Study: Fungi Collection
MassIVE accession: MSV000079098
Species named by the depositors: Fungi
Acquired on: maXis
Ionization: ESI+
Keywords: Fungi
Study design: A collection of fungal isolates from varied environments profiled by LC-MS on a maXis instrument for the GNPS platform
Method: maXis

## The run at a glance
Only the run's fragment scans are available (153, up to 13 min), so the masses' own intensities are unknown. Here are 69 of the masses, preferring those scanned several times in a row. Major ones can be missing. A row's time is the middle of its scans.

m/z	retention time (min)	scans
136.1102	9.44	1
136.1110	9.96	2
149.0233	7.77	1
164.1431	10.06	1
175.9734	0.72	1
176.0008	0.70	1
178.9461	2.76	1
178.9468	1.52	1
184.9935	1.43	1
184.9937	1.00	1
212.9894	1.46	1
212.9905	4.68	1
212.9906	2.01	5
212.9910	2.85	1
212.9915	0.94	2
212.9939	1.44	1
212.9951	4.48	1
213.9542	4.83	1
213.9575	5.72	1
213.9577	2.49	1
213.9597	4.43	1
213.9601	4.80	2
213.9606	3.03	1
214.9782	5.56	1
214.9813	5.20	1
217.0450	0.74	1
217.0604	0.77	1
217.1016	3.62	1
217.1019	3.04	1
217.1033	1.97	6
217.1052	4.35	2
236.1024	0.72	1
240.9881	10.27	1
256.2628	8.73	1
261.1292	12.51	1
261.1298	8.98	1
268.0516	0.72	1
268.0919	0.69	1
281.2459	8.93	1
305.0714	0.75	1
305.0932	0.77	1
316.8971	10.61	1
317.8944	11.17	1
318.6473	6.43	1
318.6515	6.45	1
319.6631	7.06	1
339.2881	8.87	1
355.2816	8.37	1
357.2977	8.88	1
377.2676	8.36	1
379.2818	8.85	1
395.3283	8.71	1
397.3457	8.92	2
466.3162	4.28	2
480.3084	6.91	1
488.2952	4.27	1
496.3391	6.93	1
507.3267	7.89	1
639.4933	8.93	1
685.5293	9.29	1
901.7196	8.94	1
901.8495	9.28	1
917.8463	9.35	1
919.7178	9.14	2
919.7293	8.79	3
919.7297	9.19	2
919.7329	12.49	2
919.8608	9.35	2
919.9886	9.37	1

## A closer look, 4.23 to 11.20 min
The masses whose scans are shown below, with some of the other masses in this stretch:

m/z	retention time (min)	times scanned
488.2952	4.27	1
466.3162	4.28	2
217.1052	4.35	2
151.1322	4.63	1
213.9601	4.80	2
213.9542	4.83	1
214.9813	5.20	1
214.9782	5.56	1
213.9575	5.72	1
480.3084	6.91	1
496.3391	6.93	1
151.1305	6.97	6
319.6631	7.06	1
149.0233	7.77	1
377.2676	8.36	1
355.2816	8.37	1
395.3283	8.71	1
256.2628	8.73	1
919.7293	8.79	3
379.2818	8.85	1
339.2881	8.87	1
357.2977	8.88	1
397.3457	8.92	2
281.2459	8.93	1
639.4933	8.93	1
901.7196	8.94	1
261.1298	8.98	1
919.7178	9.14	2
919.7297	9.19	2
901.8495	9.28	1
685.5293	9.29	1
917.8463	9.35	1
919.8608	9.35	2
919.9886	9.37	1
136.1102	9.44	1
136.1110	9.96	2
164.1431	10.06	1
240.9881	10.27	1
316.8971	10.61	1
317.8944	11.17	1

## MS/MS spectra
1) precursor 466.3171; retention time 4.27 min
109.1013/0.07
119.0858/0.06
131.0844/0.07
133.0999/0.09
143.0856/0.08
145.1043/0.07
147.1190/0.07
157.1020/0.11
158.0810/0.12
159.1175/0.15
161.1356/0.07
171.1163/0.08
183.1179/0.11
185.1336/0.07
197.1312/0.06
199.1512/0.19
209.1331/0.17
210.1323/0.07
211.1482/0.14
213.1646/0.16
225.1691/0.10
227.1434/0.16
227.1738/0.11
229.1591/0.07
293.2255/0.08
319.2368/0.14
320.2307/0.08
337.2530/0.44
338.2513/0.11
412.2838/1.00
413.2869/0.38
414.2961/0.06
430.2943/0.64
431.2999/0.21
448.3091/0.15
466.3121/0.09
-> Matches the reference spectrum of glycocholic acid. Formula C26H43NO6, ion [M+H]+, structure C(CC(=O)NCC(=O)O)C(C)C1CCC2C3C(O)CC4CC(O)CCC4(C)C3CC(O)C12C. Class: Lipids and lipid-like molecules / Steroids and steroid derivatives.
Peak formulas, by exact mass: 466.3121: C26H44NO6+ precursor; 448.3091: C26H42NO5+ (loss of H2O); 430.2943: C26H40NO4+ (loss of 2 H2O); 412.2838: C26H38NO3+ (loss of 3 H2O); 338.2513: C16H36NO6+ (loss of C10H8); 337.2530: C24H33O+; 229.1591: C16H21O+; 227.1434: C16H19O+; 213.1646: C16H21+; 211.1482: C16H19+; 210.1323: C8H20NO5+; 209.1331: C16H17+; 197.1312: C15H17+; 185.1336: C14H17+; 183.1179: C14H15+; 171.1163: C13H15+; 159.1175: C12H15+; 158.0810: C7H12NO3+ (piece *C(C)CCC(=O)NCC(=O)O); 157.1020: C12H13+

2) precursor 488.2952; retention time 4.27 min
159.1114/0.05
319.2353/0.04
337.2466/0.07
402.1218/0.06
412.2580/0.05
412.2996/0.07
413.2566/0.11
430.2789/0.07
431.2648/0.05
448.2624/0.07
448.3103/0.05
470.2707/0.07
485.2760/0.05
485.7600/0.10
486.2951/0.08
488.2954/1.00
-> Comes out with scan 1, and together they fit one molecule, C26H43NO6, as [M+H]+ there and [M+Na]+ here. That would make the ion C26H43NNaO6+.

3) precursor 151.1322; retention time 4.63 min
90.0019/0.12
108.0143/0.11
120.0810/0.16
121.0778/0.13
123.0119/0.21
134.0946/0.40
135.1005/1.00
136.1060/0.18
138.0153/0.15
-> No formula scored well. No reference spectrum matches.

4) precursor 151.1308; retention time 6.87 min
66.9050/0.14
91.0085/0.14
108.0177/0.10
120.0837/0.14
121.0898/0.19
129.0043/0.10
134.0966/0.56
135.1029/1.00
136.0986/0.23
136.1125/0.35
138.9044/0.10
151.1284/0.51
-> No formula scored well. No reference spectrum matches.

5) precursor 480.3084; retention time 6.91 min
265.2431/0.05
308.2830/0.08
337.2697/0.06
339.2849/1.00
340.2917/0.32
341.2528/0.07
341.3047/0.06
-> LPE 18:1, C23H46NO7P, [M+H]+; lysophosphatidylethanolamine by its class-specific fragments.
Peak formulas, by exact mass: 341.3047: C21H41O3+ (loss of C2H6NO4P); 337.2697: C21H37O3+

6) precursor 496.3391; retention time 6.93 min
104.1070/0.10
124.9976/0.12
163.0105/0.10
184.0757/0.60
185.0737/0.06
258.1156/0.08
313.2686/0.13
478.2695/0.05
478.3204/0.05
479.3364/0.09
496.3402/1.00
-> Ion formula C24H51NO7P+; adduct and structure open. (p = 0.99). Likely class: Glycerophospholipids.
Peak formulas, by exact mass: 496.3402: C24H51NO7P+ precursor; 184.0757: C12H10NO+; 104.1070: C5H14NO+

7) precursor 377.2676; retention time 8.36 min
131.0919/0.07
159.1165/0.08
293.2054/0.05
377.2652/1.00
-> Probably MG 18:2, C21H38O4, as [M+Na]+. This ion alone may not settle the call. (p = 0.83).
Peak formulas, by exact mass: 377.2652: C21H38NaO4+ precursor; 293.2054: C16H30NaO3+ (loss of C5H8O); 159.1165: C12H15+

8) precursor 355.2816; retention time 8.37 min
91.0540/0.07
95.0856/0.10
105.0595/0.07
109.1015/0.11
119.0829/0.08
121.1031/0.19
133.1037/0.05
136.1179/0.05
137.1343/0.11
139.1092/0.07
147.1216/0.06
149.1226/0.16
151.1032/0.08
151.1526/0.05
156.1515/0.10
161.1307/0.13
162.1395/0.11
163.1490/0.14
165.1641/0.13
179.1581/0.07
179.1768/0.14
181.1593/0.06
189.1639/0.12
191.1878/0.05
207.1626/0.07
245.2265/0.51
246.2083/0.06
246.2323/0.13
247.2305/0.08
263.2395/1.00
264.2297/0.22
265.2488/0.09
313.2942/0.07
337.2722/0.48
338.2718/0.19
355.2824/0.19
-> Ion formula C21H39O4+; adduct and structure open.

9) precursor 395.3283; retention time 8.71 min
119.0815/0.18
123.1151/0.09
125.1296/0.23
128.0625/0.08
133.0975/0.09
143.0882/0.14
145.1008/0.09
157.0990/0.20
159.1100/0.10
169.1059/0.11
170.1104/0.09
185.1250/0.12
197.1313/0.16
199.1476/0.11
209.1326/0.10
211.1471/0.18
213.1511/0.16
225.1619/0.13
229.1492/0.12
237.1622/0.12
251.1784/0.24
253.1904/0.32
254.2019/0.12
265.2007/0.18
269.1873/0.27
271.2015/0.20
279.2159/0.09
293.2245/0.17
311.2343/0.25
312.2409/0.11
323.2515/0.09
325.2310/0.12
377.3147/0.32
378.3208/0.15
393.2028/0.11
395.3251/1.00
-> Ranked ion formulas (unconfirmed): C26H44NaO+ 0.40; C23H43N2O3+ 0.26. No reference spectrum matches.

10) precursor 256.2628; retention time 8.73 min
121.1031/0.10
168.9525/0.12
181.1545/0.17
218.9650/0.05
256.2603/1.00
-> Best ion formula, uncertain: C16H34NO+.

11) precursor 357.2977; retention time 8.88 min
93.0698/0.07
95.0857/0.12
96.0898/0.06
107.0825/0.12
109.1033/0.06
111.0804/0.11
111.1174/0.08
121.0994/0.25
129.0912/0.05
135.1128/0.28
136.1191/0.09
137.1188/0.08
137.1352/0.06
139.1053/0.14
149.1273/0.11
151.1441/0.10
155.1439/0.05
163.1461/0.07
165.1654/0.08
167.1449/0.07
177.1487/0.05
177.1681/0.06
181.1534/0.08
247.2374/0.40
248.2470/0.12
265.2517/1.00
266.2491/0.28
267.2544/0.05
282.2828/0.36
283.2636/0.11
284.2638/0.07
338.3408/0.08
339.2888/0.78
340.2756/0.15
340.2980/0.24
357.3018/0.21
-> Neutral losses: H2O to 339.2888. No formula scored well. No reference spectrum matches.

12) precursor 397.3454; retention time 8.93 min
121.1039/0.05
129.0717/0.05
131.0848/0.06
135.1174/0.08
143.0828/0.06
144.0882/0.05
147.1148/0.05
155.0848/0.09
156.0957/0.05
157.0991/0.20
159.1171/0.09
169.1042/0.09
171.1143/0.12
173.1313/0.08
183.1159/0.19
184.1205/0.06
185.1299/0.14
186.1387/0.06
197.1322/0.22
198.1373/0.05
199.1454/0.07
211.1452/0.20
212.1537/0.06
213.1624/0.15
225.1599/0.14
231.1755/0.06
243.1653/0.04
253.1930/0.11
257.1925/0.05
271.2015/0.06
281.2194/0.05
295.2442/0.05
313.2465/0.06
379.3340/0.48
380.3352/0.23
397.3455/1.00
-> Ion formula C28H45O+; adduct and structure open.

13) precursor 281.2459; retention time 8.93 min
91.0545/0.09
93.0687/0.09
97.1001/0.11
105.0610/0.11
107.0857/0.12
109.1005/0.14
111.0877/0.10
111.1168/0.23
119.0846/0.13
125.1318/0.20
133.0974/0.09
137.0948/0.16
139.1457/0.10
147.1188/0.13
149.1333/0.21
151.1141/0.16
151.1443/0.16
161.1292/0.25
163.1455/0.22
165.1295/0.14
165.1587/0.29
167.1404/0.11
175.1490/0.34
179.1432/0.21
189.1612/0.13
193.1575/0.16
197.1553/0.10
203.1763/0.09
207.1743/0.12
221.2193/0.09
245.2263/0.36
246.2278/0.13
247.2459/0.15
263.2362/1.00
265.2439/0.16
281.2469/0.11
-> Ion formula C18H33O2+; adduct and structure open. (p = 0.98).
Peak formulas, by exact mass: 281.2469: C18H33O2+ precursor; 263.2362: C18H31O+ (loss of H2O); 245.2263: C18H29+ (loss of 2 H2O); 207.1743: C14H23O+ (loss of C4H10O); 197.1553: C12H21O2+ (loss of C6H12); 193.1575: C13H21O+ (loss of C5H12O); 179.1432: C12H19O+ (loss of C6H14O); 149.1333: C11H17+ (loss of C7H16O2); 137.0948: C9H13O+ (loss of C9H20O); 125.1318: C9H17+ (loss of C9H16O2); 119.0846: C9H11+; 111.1168: C8H15+ (loss of C10H18O2); 109.1005: C8H13+ (loss of C10H20O2); 107.0857: C8H11+ (loss of C10H22O2); 97.1001: C7H13+ (loss of C11H20O2); 93.0687: C7H9+ (loss of C11H24O2); 91.0545: C7H7+

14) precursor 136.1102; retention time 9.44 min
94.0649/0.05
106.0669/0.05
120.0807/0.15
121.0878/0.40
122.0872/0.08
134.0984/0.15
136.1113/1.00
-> Ion formula C9H14N+; adduct and structure open. (p = 0.92).
Peak formulas, by exact mass: 136.1113: C9H14N+ precursor; 120.0807: C8H10N+ (loss of CH4); 94.0649: C6H8N+ (loss of C3H6)

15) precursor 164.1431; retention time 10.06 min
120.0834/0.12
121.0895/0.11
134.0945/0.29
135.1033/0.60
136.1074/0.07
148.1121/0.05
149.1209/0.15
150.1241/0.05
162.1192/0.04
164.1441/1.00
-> Likely formula C11H17N ([M+H]+, ion C11H18N+). (p = 0.99). Likely class: Pyridines and derivatives.
Peak formulas, by exact mass: 164.1441: C11H18N+ precursor; 148.1121: C10H14N+ (loss of CH4)

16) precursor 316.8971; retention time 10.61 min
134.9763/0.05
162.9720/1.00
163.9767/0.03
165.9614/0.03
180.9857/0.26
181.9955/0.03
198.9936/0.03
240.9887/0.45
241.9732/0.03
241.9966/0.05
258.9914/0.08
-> Likely inorganic or metal-containing ion. (p = 0.80)

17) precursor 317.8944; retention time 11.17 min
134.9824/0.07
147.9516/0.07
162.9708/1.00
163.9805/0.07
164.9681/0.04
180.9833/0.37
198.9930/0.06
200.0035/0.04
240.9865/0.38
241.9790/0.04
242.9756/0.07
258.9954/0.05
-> Likely inorganic or metal-containing ion. (p = 0.80)

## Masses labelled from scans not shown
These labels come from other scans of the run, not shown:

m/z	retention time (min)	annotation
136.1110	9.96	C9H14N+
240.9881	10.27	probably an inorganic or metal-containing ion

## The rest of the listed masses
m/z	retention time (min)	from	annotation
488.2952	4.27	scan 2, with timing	probably [M+Na]+ of the molecule that gives 466.3162 (putatively glycocholic acid)
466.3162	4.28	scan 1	putatively glycocholic acid, C26H43NO6 [M+H]+
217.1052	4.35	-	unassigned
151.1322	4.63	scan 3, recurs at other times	unassigned (perhaps background, or a peak's tail)
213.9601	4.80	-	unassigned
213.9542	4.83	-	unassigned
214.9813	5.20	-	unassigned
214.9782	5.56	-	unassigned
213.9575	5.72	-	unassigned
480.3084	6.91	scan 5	LPE 18:1, C23H46NO7P [M+H]+
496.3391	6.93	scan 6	C24H51NO7P+
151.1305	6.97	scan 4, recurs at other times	unassigned (perhaps background, or a peak's tail)
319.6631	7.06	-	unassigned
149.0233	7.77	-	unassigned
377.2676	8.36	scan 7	likely MG 18:2, C21H38O4 [M+Na]+
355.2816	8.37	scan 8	probably C21H39O4+
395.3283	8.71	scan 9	unassigned
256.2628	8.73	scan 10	tentatively C16H34NO+
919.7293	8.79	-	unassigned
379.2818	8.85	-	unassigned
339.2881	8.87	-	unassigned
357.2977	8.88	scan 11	unassigned
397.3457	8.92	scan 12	probably C28H45O+
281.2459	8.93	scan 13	C18H33O2+
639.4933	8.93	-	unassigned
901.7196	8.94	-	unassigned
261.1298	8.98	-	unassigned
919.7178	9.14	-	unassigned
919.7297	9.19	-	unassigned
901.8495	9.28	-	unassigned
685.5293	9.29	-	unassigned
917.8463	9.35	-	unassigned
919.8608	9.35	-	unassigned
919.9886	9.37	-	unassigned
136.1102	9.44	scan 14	C9H14N+
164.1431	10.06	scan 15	probably C11H17N [M+H]+
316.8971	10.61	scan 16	probably an inorganic or metal-containing ion
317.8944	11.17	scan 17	probably an inorganic or metal-containing ion

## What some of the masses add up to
- At 4.28 min, 2 masses probably come from one molecule, putatively glycocholic acid (C26H43NO6): 466.3162 [M+H]+ and 488.2952 [M+Na]+.